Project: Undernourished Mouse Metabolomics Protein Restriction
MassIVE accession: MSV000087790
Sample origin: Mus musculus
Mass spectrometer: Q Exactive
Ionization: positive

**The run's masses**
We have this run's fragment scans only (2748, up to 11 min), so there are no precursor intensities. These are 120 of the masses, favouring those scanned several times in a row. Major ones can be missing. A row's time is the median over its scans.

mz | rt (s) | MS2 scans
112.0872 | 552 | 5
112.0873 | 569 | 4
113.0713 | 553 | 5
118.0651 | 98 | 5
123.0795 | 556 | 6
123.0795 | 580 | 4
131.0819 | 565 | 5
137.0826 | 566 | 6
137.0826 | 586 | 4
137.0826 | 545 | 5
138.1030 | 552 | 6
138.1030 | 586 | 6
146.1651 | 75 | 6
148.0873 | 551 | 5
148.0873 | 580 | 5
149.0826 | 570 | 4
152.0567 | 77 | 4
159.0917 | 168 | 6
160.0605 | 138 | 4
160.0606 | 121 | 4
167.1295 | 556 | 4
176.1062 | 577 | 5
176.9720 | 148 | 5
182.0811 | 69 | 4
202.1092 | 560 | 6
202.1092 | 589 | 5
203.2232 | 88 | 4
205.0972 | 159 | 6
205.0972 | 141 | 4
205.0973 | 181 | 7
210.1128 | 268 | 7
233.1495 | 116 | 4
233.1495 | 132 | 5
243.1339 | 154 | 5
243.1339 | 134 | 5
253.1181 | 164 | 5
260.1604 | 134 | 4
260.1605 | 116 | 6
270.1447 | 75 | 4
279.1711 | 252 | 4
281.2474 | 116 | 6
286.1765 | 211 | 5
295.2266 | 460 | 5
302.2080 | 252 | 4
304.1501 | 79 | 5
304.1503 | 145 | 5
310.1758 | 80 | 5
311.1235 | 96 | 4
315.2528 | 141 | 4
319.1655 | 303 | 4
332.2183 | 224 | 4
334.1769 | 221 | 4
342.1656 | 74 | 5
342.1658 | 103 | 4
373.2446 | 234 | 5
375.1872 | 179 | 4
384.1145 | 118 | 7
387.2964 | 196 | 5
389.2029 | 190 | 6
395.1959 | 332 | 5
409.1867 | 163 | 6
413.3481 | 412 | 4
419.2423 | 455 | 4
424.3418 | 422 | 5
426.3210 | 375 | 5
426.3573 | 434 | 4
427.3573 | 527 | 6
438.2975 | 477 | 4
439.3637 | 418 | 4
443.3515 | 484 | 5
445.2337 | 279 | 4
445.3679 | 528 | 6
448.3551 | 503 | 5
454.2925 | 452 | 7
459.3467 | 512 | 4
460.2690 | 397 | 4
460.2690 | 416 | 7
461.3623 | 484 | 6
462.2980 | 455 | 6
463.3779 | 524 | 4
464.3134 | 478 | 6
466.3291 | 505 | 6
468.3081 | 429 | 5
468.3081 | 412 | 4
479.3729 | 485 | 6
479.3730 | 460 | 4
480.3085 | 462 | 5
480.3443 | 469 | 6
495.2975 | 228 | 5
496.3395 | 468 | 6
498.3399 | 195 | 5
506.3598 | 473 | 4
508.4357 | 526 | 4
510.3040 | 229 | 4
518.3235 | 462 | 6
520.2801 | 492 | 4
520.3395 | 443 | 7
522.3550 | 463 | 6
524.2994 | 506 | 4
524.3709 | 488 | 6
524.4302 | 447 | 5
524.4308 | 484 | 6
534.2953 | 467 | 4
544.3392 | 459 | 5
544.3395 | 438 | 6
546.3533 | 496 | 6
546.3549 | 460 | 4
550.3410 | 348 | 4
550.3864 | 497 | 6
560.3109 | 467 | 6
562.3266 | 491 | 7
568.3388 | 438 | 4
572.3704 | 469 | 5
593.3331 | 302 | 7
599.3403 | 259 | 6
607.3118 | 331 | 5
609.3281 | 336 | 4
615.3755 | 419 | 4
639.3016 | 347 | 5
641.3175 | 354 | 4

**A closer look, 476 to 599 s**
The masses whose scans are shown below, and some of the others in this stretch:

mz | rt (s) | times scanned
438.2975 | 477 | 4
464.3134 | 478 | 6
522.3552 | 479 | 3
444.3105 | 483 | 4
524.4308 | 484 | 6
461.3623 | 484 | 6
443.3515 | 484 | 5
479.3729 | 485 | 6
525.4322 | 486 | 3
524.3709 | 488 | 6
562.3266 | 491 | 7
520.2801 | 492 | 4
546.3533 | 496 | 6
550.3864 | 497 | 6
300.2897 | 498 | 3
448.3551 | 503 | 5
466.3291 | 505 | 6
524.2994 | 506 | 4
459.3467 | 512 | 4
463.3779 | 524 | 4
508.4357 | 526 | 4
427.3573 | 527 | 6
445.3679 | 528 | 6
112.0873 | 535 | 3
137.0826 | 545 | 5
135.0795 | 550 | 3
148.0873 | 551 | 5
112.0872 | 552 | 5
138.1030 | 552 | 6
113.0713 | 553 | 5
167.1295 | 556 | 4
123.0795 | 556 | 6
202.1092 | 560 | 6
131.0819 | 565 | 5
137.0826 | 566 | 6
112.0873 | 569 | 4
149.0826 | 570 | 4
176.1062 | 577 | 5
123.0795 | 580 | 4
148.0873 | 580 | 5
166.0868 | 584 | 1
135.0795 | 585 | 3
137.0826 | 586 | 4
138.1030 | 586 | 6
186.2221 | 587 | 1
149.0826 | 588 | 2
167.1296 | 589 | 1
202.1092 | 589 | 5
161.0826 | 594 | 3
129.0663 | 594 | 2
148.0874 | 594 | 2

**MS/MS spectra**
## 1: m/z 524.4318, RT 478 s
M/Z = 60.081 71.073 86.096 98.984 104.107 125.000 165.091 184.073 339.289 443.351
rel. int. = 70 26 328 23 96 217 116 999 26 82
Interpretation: Fragments with one fitting formula: 104.107 C5H14NO+, 86.096 C5H12N+, 60.081 C3H10N+. No confident formula. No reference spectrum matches.

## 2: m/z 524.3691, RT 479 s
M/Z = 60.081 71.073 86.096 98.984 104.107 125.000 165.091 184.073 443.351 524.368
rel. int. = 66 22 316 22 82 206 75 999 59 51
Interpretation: [M+H]+ of LPC 18:0, C26H54NO7P (rule-based lipid annotation).
Peaks: 60.081: C3H10N+; 86.096: C5H12N+; 104.107: C5H14NO+; 125.000: C2H6O4P+; 165.091: C10H13O2+; 184.073: C5H15NO4P+; 524.368: C26H55NO7P+ (precursor)

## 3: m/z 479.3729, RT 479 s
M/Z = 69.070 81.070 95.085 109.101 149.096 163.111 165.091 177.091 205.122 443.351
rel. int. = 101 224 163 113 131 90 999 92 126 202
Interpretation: [M+H]+ of C29H50O5; a weak lead is Cc1c(C)c2c(c(C)c1O)CCC(C)(CCCC(C)CCCC(C)(O)CCC(O)C(C)(C)O)O2 or something close to it. Likely class: Prenol lipids.
Peaks: 69.070: C5H9+; 81.070: C6H9+; 95.085: C7H11+; 109.101: C8H13+; 149.096: C10H13O+; 163.111: C11H15O+; 165.091: C10H13O2+; 177.091: C11H13O2+; 205.122: C13H17O2+; 443.351: C29H47O3+
Candidates for C29H50O5 [M+H]+, with the chance of each: Cc1c(C)c2c(c(C)c1O)CCC(C)(CCCC(C)CCCC(C)(O)CCC(O)C(C)(C)O)O2 (12%); CCC(O)C(O)CCC(C)(O)CCCC(C)CCCC1(C)CCc2c(C)c(O)c(C)c(C)c2O1 (6%); Cc1c(C)c2c(c(C)c1O)CCC(C)(CCCC(CO)CCCC(CO)CCCC(C)CO)O2 (4%); something else (78%)

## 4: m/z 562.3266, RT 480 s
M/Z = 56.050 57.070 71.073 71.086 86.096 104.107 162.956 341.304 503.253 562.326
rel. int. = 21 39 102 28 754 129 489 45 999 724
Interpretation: Appears at about the same time as scan 2, and together they fit one molecule, C26H54NO7P, as [M+H]+ there and [M+K]+ here. Likely the lipid LPC 18:0 (C26H54NO7P, [M+K]+).
Peaks: 86.096: C5H12N+; 104.107: C5H14NO+; 162.956: C2H5KO4P+; 341.304: C21H41O3+; 503.253: C23H45KO7P+; 562.326: C26H54KNO7P+ (precursor)

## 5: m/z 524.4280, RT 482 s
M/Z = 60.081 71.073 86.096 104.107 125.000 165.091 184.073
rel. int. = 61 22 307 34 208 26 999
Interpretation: Fragments with one fitting formula: 86.096 C5H12N+, 60.081 C3H10N+. Formula candidates: C29H59NNaO5+ 0.12. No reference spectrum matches.

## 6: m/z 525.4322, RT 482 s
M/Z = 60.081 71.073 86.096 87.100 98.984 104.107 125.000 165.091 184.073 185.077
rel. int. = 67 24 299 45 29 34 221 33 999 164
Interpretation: Fragments with one fitting formula: 86.096 C5H12N+, 60.081 C3H10N+. No confident formula. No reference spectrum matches.

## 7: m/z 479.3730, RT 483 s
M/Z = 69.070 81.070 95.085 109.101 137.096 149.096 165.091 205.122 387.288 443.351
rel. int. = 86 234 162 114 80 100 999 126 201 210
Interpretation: [M+H]+ of C29H50O5; a weak lead is Cc1c(C)c2c(c(C)c1O)CCC(C)(CCCC(C)CCCC(C)(O)CCC(O)C(C)(C)O)O2 or something close to it. Likely class: Prenol lipids.
Peaks: 69.070: C5H9+; 81.070: C6H9+; 95.085: C7H11+; 109.101: C8H13+; 137.096: C9H13O+; 149.096: C10H13O+; 165.091: C10H13O2+; 205.122: C13H17O2+; 443.351: C29H47O3+
Candidates for C29H50O5 [M+H]+, with the chance of each: Cc1c(C)c2c(c(C)c1O)CCC(C)(CCCC(C)CCCC(C)(O)CCC(O)C(C)(C)O)O2 (12%); CCC(O)C(O)CCC(C)(O)CCCC(C)CCCC1(C)CCc2c(C)c(O)c(C)c(C)c2O1 (6%); Cc1c(C)c2c(c(C)c1O)CCC(C)(CCCC(CO)CCCC(CO)CCCC(C)CO)O2 (4%); something else (78%)

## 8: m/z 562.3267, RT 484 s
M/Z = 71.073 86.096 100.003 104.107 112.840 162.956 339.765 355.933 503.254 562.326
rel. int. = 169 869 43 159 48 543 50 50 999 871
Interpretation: Appears at about the same time as scan 2, and together they fit one molecule, C26H54NO7P, as [M+H]+ there and [M+K]+ here. Likely the lipid LPC 18:0 (C26H54NO7P, [M+K]+).
Peaks: 86.096: C5H12N+; 100.003: C3H2NO3+; 104.107: C5H14NO+; 162.956: C2H5KO4P+; 503.254: C23H45KO7P+; 562.326: C26H54KNO7P+ (precursor)

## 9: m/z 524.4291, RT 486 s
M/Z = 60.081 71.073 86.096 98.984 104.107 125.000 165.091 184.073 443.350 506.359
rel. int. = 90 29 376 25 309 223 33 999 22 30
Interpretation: Fragments with one fitting formula: 104.107 C5H14NO+, 86.096 C5H12N+, 60.081 C3H10N+. No confident formula. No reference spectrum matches.

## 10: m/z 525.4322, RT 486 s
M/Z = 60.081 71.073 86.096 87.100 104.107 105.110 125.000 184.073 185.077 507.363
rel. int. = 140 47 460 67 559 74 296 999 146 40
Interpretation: Fragments with one fitting formula: 104.107 C5H14NO+, 86.096 C5H12N+, 60.081 C3H10N+. No confident formula. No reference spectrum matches.

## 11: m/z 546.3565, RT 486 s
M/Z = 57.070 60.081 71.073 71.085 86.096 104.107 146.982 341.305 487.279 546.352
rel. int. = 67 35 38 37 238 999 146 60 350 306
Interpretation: Best ion formula, uncertain: C28H53NO7P+. This scan alone may not settle the call.
Peaks: 57.070: C4H9+; 86.096: C5H12N+; 104.107: C5H14NO+; 341.305: C21H41O3+; 546.352: C28H53NO7P+ (precursor)

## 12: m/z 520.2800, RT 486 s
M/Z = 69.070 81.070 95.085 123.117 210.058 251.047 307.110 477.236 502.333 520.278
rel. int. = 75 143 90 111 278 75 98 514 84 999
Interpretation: Fragments with one fitting formula: 123.117 C9H15+, 95.085 C7H11+, 81.070 C6H9+, 69.070 C5H9+. Formula candidates: C26H44NNaO6P+ 0.09. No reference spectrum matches.

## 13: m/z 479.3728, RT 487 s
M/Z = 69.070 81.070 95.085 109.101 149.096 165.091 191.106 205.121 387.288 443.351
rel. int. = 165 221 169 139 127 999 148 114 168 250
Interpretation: [M+H]+ of C29H50O5; a weak lead is Cc1c(C)c2c(c(C)c1O)CCC(C)(CCCC(C)CCCC(C)(O)CCC(O)C(C)(C)O)O2 or something close to it.
Peaks: 69.070: C5H9+; 81.070: C6H9+; 95.085: C7H11+; 109.101: C8H13+; 149.096: C10H13O+; 165.091: C10H13O2+; 191.106: C12H15O2+; 205.121: C13H17O2+; 443.351: C29H47O3+
Candidates for C29H50O5 [M+H]+, with the chance of each: Cc1c(C)c2c(c(C)c1O)CCC(C)(CCCC(C)CCCC(C)(O)CCC(O)C(C)(C)O)O2 (12%); CCC(O)C(O)CCC(C)(O)CCCC(C)CCCC1(C)CCc2c(C)c(O)c(C)c(C)c2O1 (6%); Cc1c(C)c2c(c(C)c1O)CCC(C)(CCCC(CO)CCCC(CO)CCCC(C)CO)O2 (4%); something else (78%)

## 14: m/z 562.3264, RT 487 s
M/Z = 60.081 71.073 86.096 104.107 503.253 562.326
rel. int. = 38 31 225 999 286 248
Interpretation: Appears at about the same time as scan 2, and the two masses fit one molecule, C26H54NO7P, as [M+H]+ there and [M+K]+ here. Tentatively the lipid LPC 18:0 (C26H54NO7P, [M+K]+).
Peaks: 86.096: C5H12N+; 104.107: C5H14NO+; 503.253: C23H45KO7P+; 562.326: C26H54KNO7P+ (precursor)

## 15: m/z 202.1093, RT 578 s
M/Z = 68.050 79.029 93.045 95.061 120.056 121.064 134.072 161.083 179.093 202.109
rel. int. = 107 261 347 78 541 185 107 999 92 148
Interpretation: Ion formula C10H12N5+; adduct and structure open.
Peaks: 68.050: C4H6N+; 79.029: C4H3N2+; 93.045: C5H5N2+; 95.061: C5H7N2+; 120.056: C6H6N3+; 121.064: C6H7N3+•; 134.072: C7H8N3+; 161.083: C8H9N4+; 202.109: C10H12N5+ (precursor)

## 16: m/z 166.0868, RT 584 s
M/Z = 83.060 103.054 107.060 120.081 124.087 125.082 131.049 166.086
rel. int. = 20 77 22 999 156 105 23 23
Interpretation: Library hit: Phenylalanine; C9H11NO2; [M+H]+; NC(Cc1ccccc1)C(=O)O. No standard was run, so an isomer is possible. Class: Organic acids and derivatives > Carboxylic acids and derivatives.
Peaks: 103.054: C8H7+; 120.081: C8H10N+; 131.049: C9H7O+; 166.086: C9H12NO2+ (precursor)

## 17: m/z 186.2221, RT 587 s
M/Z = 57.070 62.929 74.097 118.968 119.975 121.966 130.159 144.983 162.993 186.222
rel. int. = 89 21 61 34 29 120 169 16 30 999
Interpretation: Ion formula C12H28N+; adduct and structure open. Likely class: Organonitrogen compounds.
Peaks: 57.070: C4H9+; 74.097: C4H12N+; 130.159: C8H20N+; 186.222: C12H28N+ (precursor)

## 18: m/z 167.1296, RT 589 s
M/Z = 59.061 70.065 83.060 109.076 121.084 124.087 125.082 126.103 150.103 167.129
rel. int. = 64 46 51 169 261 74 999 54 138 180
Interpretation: Ion formula C8H15N4+; adduct and structure open.
Peaks: 59.061: C2H7N2+; 70.065: C4H8N+; 83.060: C4H7N2+; 109.076: C6H9N2+; 124.087: C6H10N3+; 125.082: C5H9N4+; 126.103: C6H12N3+; 150.103: C8H12N3+; 167.129: C8H15N4+ (precursor)

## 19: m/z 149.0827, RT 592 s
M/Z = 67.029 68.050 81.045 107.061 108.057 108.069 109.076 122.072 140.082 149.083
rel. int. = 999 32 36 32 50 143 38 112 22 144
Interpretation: Ion formula C7H9N4+; adduct and structure open.
Peaks: 67.029: C3H3N2+; 108.069: C6H8N2+•; 122.072: C6H8N3+; 149.083: C7H9N4+ (precursor)
Candidates for C7H8N4 [M+H]+, with the chance of each: (2,6-dimethylpyrimidin-4-yl)cyanamide, Cc1cc(NC#N)nc(C)n1 (44%); (4,6-Dimethylpyrimidin-2-yl)cyanamide, Cc1cc(C)nc(NC#N)n1 (12%); 5,7-dimethyl-[1,2,4]triazolo[1,5-a]pyrimidine, Cc1cc(C)n2ncnc2n1 (9%); something else (35%)

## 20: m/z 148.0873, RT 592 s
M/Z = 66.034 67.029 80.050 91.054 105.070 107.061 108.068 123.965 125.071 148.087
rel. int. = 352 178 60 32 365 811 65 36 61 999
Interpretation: Ion formula C8H10N3+; adduct and structure open.
Peaks: 66.034: C4H4N+; 67.029: C3H3N2+; 80.050: C5H6N+; 107.061: C6H7N2+; 148.087: C8H10N3+ (precursor)

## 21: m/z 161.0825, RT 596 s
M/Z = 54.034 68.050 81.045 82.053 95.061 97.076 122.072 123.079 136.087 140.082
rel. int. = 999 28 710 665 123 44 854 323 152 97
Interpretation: Ion formula C8H9N4+; adduct and structure open.
Peaks: 54.034: C3H4N+; 81.045: C4H5N2+; 95.061: C5H7N2+; 122.072: C6H8N3+

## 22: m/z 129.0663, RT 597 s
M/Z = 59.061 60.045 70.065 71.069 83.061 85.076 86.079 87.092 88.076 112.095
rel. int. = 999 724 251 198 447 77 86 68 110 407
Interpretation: Ion formula C5H9N2O2+; adduct and structure open.
Peaks: 59.061: C2H7N2+; 60.045: C2H6NO+; 70.065: C4H8N+; 83.061: C4H7N2+; 85.076: C4H9N2+

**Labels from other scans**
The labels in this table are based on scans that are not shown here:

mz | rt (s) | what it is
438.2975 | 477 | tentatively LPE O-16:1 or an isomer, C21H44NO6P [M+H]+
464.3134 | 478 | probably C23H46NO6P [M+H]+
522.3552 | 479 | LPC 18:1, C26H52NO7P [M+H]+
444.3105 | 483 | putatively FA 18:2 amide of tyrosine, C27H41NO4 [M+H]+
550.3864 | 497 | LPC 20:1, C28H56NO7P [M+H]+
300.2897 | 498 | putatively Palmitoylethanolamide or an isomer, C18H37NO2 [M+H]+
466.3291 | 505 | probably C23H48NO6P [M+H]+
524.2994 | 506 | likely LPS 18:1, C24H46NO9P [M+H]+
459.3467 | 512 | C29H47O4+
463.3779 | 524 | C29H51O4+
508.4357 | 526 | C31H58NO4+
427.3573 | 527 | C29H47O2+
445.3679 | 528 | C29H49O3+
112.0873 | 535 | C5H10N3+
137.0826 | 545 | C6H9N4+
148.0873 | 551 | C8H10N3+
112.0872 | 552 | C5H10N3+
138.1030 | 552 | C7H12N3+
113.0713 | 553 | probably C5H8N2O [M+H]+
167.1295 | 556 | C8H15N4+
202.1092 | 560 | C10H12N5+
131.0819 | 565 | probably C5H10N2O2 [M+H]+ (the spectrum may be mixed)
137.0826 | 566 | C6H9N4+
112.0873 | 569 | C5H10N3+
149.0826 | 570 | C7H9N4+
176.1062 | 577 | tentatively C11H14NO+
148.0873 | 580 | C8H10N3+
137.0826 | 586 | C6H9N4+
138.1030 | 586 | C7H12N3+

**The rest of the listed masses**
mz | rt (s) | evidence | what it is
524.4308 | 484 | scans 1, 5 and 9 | no label
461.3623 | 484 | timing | probably [M+H-H2O]+ of the molecule that gives 479.3729 (C29H50O5)
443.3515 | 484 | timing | probably [M+H-2H2O]+ of the molecule that gives 479.3729 (C29H50O5)
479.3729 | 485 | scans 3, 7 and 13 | tentatively Cc1c(C)c2c(c(C)c1O)CCC(C)(CCCC(C)CCCC(C)(O)CCC(O)C(C)(C)O)O2 or an isomer, C29H50O5 [M+H]+
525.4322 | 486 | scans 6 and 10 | no label
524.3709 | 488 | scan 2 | LPC 18:0, C26H54NO7P [M+H]+
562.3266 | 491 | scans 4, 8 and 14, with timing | probably [M+K]+ of the molecule that gives 524.3709 (LPC 18:0)
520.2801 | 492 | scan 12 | no label
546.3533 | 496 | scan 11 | tentatively C28H53NO7P+
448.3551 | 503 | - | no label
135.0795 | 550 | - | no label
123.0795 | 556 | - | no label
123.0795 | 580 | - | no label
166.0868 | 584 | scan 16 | putatively Phenylalanine, C9H11NO2 [M+H]+
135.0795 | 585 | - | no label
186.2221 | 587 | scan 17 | C12H28N+
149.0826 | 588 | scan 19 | C7H9N4+
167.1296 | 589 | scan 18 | C8H15N4+
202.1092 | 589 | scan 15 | C10H12N5+
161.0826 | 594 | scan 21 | C8H9N4+
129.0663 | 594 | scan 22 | C5H9N2O2+
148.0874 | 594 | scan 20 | C8H10N3+

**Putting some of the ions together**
- At 485 s, 3 masses probably come from one molecule, tentatively Cc1c(C)c2c(c(C)c1O)CCC(C)(CCCC(C)CCCC(C)(O)CCC(O)C(C)(C)O)O2 or an isomer (C29H50O5): 479.3729 [M+H]+, 461.3623 [M+H-H2O]+ and 443.3515 [M+H-2H2O]+.
- At 488 s, 2 masses probably come from one molecule, LPC 18:0 (C26H54NO7P): 524.3709 [M+H]+ and 562.3266 [M+K]+.